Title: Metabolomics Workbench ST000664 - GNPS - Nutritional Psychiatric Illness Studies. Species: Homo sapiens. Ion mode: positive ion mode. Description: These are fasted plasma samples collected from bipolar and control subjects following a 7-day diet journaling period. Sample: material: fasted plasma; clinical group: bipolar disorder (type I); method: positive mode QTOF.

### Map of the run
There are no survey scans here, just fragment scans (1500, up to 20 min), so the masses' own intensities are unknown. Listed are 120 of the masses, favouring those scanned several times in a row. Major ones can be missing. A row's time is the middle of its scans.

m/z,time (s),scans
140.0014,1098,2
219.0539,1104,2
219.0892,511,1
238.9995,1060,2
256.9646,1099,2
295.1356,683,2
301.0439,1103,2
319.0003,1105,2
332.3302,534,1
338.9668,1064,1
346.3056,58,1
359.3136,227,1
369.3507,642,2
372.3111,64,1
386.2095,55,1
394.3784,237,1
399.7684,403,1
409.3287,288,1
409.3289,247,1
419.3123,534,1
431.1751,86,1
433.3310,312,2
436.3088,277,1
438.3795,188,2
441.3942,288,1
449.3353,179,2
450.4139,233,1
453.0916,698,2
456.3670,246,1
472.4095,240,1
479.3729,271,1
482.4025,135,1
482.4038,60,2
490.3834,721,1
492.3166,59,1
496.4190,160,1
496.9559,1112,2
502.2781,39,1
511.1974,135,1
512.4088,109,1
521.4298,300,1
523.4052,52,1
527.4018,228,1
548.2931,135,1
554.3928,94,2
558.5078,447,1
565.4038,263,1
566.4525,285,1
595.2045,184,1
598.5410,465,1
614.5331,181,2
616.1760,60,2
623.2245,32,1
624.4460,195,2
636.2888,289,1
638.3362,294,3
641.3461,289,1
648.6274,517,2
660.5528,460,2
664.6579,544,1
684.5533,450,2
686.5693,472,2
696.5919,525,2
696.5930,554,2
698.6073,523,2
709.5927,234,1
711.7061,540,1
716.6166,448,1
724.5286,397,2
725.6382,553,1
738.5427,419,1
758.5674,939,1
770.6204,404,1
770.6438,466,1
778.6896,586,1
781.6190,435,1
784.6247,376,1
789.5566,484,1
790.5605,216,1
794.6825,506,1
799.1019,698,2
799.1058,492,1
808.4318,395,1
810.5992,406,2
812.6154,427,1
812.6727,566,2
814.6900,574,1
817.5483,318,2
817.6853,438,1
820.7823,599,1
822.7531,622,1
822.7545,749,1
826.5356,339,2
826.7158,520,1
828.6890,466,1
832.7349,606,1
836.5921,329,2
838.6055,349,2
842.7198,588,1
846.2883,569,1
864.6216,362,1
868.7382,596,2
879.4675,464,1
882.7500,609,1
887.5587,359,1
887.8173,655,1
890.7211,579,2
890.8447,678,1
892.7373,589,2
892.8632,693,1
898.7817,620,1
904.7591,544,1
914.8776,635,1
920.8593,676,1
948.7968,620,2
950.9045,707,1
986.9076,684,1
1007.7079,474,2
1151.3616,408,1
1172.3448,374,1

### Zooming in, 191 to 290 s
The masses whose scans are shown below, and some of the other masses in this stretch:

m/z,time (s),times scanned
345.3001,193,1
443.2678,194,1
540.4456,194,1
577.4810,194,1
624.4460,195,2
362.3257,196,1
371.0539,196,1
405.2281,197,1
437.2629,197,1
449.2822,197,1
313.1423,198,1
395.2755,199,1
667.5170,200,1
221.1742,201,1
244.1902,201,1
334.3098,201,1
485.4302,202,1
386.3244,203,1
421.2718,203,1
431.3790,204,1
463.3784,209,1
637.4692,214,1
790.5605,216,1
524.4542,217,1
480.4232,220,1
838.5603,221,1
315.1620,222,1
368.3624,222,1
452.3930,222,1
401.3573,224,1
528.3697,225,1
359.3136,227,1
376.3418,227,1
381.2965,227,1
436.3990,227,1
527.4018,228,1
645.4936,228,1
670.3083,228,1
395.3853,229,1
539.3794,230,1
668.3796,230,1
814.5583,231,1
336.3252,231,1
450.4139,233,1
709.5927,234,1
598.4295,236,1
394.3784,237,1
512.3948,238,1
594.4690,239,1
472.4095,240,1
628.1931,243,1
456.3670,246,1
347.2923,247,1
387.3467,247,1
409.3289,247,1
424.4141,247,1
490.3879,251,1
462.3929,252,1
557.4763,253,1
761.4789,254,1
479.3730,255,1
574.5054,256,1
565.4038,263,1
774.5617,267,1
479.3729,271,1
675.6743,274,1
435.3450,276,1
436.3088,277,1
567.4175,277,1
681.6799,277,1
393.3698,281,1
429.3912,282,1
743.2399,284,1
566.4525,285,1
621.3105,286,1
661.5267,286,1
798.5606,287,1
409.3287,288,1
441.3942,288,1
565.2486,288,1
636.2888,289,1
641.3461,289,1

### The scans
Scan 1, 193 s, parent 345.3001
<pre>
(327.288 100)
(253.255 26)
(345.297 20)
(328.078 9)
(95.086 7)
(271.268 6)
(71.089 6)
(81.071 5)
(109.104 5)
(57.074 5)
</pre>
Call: Likely the lipid MG 17:0 (C20H40O4, [M+H]+). This scan alone may not settle the call. Estimated probability 0.70.

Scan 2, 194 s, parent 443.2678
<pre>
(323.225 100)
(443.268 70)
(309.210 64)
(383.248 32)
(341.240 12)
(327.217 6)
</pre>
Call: Precursor loses C2H4O2 to 383.248. Ranked ion formulas (unconfirmed): C20H45O6P2+, score 0.21.

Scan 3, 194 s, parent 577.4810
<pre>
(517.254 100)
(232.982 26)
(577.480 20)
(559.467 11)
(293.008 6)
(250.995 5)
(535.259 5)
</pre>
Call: Best ion formula, uncertain: C36H65O5+. This scan alone may not settle the call. Some main peaks are unassigned, so the spectrum may be mixed.

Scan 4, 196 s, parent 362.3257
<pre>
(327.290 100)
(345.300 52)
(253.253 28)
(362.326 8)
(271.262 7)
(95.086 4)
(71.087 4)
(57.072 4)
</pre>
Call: Elutes with scan 1, and the two masses fit one molecule, C20H40O4, as [M+H]+ there and [M+NH4]+ here. Precursor loses NH3 to 345.300, H2O + NH3 to 327.290. Fragments: 345.300 C20H41O4+, 327.290 C20H39O3+, 271.262 C17H35O2+, 253.253 C17H33O+. Likely the lipid MG 17:0 (C20H40O4, [M+NH4]+). Estimated probability 0.83.

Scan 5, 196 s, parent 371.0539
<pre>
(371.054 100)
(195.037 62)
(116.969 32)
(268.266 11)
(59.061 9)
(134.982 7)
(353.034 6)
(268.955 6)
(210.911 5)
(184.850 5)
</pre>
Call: Likely metal adduct ion. This scan alone may not settle the call. Estimated probability 0.76.

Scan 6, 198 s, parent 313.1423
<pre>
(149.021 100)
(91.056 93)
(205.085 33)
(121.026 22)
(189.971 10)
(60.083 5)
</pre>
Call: Ion formula C19H21O4+; adduct and structure open. This scan alone may not settle the call.

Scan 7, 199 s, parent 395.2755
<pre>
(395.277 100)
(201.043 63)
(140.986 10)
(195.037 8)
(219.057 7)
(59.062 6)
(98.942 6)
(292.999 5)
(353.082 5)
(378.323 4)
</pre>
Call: Ion formula C21H40NaO5+; adduct and structure open. Another ion of the same compound would help confirm this.

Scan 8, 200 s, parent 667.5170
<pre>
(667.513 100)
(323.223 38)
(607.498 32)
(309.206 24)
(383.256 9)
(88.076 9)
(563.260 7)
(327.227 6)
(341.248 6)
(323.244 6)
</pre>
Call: Precursor loses C2H4O2 to 607.498. By mass alone: 88.076 C4H10NO+.

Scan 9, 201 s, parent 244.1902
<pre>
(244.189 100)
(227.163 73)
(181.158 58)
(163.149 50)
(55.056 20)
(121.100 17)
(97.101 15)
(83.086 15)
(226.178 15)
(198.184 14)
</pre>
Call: By mass alone: 97.101 C7H13+, 83.086 C6H11+.

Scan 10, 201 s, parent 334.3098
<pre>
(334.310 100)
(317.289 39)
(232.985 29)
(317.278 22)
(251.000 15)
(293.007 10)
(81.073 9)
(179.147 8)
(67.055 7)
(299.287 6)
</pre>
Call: Best ion formula, uncertain: C22H40NO+.

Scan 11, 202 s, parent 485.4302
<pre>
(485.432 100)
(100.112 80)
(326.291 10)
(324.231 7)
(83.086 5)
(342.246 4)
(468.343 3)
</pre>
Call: By mass alone: 100.112 C6H14N+, 83.086 C6H11+. Ranked ion formulas (unconfirmed): C28H57N2O4+, score 0.32.

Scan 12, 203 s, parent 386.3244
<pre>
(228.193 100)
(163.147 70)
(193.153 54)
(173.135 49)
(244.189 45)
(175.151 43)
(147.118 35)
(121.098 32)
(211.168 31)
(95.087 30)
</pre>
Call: Best ion formula, uncertain: C22H44NO4+. This scan alone may not settle the call. Some main peaks are unassigned, so the spectrum may be mixed.

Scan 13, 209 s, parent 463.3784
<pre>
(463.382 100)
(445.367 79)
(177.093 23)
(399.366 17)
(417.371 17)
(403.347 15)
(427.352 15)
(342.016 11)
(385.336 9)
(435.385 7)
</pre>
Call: Precursor loses CH2O2 + H2O to 399.366. Ion C29H51O4+, likely [M+H]+ of C29H50O4; structure open. This scan alone may not settle the call. Estimated probability 0.81.
Structure candidates for C29H50O4 [M+H]+, most likely first:
  CC1=C(C)C(=O)C2(CCC(C)(O)CCCC(C)CCCC(C)CCCC(C)C)OC2(C)C1=O: 11%
  Alpha-Tocospiro A, CC(=O)C1(O)C(C)=C(C)C(=O)C12CCC(C)(CCCC(C)CCCC(C)CCCC(C)C)O2: 10%
  CC1=C(CCC(C)(O)CCCC(C)CCCC(C)CCCC(C)C)C(=O)C2(C)OC2(C)C1=O: 10%
  CC(=O)C12OC(C)(CCCC(C)CCCC(C)CCCC(C)C)CCC1(O)C(=O)C(C)=C2C: 5%
  CC1=C2CCC(C)(CCCC(C)CCCC(C)CCCC(C)C)OC23OC3(C)C(C)(O)C1=O: 3%
  not listed: 61%

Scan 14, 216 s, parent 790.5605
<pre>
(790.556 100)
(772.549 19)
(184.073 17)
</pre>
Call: Assigned product ions: 772.549 C42H79NO9P+, 184.073 C5H15NO4P+. Best ion formula, uncertain: C42H81NO10P+. Estimated probability 0.90. Likely class: Glycerophospholipids.

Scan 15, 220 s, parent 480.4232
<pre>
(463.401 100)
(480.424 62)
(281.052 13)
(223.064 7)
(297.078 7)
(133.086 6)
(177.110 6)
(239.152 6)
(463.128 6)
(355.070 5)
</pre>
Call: Precursor loses NH3 to 463.401. Tentatively 2-[2-[2-[2-(2-hexadecoxyethoxy)ethoxy]ethoxy]ethoxy]ethanol, CCCCCCCCCCCCCCCCOCCOCCOCCOCCOCCO or a related isomer (C26H54O6, [M+NH4]+). Estimated probability 0.55. Likely class: Organooxygen compounds.

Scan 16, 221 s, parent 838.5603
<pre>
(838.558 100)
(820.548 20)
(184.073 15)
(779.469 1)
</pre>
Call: Fragment formulas: 820.548 C46H79NO9P+, 184.073 C5H15NO4P+. Ion C46H81NO10P+, likely [M+H]+ of C46H80NO10P; structure open. Estimated probability 0.78.

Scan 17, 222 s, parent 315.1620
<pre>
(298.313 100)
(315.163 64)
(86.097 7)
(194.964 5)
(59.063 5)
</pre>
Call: Best ion formula, uncertain: C19H24ClN2+. Some main peaks are unassigned, so the spectrum may be mixed.

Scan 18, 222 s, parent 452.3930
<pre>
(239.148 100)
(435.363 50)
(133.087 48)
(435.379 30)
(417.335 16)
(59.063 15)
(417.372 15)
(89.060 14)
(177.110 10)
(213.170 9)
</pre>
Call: By mass alone: 133.087 C6H13O3+, 89.060 C4H9O2+. Commonly read as 133.087 (polyethylene glycol unit), though other structures fit.

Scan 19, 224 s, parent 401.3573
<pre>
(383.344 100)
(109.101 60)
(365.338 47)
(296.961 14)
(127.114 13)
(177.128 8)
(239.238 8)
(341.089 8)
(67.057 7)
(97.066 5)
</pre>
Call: Precursor loses 2 H2O to 365.338. By mass alone: 109.101 C8H13+.

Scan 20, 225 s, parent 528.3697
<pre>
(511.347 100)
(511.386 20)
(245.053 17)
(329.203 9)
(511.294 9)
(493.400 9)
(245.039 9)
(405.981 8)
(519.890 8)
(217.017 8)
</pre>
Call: Precursor loses NH3 to 511.347. Fragments: 511.347 C29H51O5S+, 217.017 C8H9O5S+. Best ion formula, uncertain: C29H54NO5S+. Estimated probability 0.79.

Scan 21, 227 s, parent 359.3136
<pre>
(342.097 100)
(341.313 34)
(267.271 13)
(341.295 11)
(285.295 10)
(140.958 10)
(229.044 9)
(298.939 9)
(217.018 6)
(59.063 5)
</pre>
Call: Best ion formula, uncertain: C21H43O4+. This scan alone may not settle the call. Some main peaks are unassigned, so the spectrum may be mixed.

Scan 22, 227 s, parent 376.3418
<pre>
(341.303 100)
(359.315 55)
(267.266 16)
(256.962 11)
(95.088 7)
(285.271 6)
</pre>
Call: A weak lead: MG 18:0, C21H42O4, [M+NH4]+. Another ion of the same compound would help confirm this. Estimated probability 0.52.

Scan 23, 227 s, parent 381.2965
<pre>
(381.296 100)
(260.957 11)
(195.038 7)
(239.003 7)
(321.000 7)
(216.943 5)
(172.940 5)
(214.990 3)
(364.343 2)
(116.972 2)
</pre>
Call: Comes out with scan 22, and together they fit one molecule, C21H42O4, as [M+NH4]+ there and [M+Na]+ here. That would make the ion C21H42NaO4+.

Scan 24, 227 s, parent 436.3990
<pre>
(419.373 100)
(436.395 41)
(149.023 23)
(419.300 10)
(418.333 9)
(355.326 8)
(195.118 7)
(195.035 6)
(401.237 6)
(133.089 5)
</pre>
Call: Precursor loses NH3 to 419.373. Ion C24H54NO5+, likely [M+NH4]+ of C24H50O5; structure open. This scan alone may not settle the call. Estimated probability 0.85.
Structure candidates for C24H50O5 [M+NH4]+, most likely first:
  2-[2-[2-(2-hexadecoxyethoxy)ethoxy]ethoxy]ethanol, CCCCCCCCCCCCCCCCOCCOCCOCCOCCO: 39%
  not listed: 61%

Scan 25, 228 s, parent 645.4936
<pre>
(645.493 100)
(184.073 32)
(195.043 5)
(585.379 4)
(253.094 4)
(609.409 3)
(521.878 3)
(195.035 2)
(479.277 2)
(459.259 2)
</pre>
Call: Assigned ions: 253.094 C8H18N2O5P+, 195.043 C6H12O5P+, 184.073 C5H15NO4P+. sphingomyelin; SM 30:2;O2; C35H69N2O6P; [M+H]+.

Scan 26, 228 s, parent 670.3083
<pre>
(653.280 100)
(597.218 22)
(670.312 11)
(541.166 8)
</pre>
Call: Assigned product ions: 653.280 C34H40ClF2N6O3+, 597.218 C30H32ClF2N6O3+. Formula only (level 4): ion C34H43ClF2N7O3+; adduct uncertain.

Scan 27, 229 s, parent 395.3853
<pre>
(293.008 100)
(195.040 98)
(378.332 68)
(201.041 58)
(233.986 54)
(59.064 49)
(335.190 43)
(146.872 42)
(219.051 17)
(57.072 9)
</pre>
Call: Best ion formula, uncertain: C26H51O2+. This scan alone may not settle the call.

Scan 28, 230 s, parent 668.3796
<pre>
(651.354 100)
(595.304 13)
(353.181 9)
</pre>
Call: Precursor loses NH3 to 651.354. Ranked ion formulas (unconfirmed): C42H49F3N3O+, score 0.09.

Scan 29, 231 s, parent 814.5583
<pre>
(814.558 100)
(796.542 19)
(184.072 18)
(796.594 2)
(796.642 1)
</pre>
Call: Best ion formula, uncertain: C44H81NO10P+. This scan alone may not settle the call.

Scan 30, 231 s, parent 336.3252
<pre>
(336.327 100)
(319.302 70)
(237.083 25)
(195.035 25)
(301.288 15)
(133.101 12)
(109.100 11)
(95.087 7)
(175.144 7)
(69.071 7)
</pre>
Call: Assigned product ions: 319.302 C22H39O+, 301.288 C22H37+, 133.101 C10H13+, 109.100 C8H13+, 95.087 C7H11+, 69.071 C5H9+. Best ion formula, uncertain: C22H42NO+. Estimated probability 0.70.

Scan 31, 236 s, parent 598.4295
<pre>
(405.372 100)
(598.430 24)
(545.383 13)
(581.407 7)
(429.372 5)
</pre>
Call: Assigned product ions: 581.407 C33H57O8+, 545.383 C33H53O6+, 429.372 C29H49O2+, 405.372 C27H49O2+. Ion C33H60NO8+, likely [M+NH4]+ of C33H56O8; structure open. Estimated probability 0.95.
Structure candidates for C33H56O8 [M+NH4]+, most likely first:
  CCCCCCCCCCCCCCCCCCCCCc1cc(O)cc(OC2OC(C(=O)O)C(O)C(O)C2O)c1 (in silico): 21%
  not listed: 79%

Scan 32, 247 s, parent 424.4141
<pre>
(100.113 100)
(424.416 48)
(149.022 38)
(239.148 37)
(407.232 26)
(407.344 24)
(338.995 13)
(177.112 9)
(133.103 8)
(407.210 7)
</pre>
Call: Best ion formula, uncertain: C27H54NO2+.

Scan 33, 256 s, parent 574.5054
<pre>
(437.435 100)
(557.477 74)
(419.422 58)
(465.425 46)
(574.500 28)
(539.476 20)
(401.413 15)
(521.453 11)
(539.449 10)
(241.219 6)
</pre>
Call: Unassigned.

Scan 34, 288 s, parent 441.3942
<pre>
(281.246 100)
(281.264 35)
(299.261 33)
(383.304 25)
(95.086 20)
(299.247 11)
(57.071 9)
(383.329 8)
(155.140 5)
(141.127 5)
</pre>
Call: By mass alone: 95.086 C7H11+, 57.071 C4H9+.

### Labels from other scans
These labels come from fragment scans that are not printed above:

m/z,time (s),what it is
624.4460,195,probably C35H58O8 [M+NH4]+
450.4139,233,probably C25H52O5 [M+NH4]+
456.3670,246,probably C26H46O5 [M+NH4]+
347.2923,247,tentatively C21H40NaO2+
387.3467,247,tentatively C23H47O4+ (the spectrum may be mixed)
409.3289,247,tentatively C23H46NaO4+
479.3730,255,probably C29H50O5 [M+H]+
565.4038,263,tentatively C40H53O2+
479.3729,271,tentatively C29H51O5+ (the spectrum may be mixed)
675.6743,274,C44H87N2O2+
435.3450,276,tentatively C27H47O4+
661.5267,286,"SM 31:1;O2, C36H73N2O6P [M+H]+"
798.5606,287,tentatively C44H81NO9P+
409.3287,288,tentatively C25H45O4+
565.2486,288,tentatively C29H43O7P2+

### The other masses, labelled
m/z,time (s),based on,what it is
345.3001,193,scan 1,"likely MG 17:0, C20H40O4 [M+H]+"
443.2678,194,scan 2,unknown
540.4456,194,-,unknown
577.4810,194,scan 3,tentatively C36H65O5+ (the spectrum may be mixed)
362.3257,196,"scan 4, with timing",probably [M+NH4]+ of the molecule that gives 345.3001 (likely MG 17:0)
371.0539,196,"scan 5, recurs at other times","probably a metal adduct ion (perhaps background, or a peak's tail)"
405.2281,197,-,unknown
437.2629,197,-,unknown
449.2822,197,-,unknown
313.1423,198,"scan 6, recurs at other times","probably C19H21O4+ (perhaps background, or a peak's tail)"
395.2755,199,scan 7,probably C21H40NaO5+
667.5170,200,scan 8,unknown
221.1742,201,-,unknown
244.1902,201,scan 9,unknown
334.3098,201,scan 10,tentatively C22H40NO+
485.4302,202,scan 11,unknown
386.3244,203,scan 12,tentatively C22H44NO4+ (the spectrum may be mixed)
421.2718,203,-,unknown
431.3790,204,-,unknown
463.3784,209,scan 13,probably C29H50O4 [M+H]+
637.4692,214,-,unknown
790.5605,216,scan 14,tentatively C42H81NO10P+
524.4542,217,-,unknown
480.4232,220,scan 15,"tentatively 2-[2-[2-[2-(2-hexadecoxyethoxy)ethoxy]ethoxy]ethoxy]ethanol or an isomer, C26H54O6 [M+NH4]+, usually a lab contaminant"
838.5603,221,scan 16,probably C46H80NO10P [M+H]+
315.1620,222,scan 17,tentatively C19H24ClN2+ (the spectrum may be mixed)
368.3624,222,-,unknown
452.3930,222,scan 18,unknown
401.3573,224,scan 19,unknown
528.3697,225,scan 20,tentatively C29H54NO5S+
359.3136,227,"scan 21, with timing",probably [M+H]+ of the molecule that gives 376.3418 (tentatively MG 18:0)
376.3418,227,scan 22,"tentatively MG 18:0, C21H42O4 [M+NH4]+"
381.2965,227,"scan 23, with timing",probably [M+Na]+ of the molecule that gives 376.3418 (tentatively MG 18:0)
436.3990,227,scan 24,probably C24H50O5 [M+NH4]+
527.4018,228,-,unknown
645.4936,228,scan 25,"SM 30:2;O2, C35H69N2O6P [M+H]+"
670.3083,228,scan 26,C34H43ClF2N7O3+
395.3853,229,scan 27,tentatively C26H51O2+
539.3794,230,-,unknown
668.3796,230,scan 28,unknown
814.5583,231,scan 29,tentatively C44H81NO10P+
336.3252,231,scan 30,tentatively C22H42NO+
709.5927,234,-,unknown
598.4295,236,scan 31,probably C33H56O8 [M+NH4]+
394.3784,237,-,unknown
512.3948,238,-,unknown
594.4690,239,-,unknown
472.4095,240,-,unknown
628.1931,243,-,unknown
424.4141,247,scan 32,tentatively C27H54NO2+
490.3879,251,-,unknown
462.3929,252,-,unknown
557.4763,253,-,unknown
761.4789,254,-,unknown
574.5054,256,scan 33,unknown
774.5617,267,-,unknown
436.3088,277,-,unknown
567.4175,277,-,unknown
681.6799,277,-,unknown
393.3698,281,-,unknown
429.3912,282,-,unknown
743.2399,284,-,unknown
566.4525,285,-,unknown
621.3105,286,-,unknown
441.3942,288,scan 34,unknown
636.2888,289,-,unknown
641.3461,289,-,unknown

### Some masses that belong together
- At 193 s, 2 masses probably come from one molecule, likely MG 17:0 (C20H40O4): 345.3001 [M+H]+ and 362.3257 [M+NH4]+.
- At 227 s, 3 masses probably come from one molecule, tentatively MG 18:0 (C21H42O4): 376.3418 [M+NH4]+, 359.3136 [M+H]+ and 381.2965 [M+Na]+.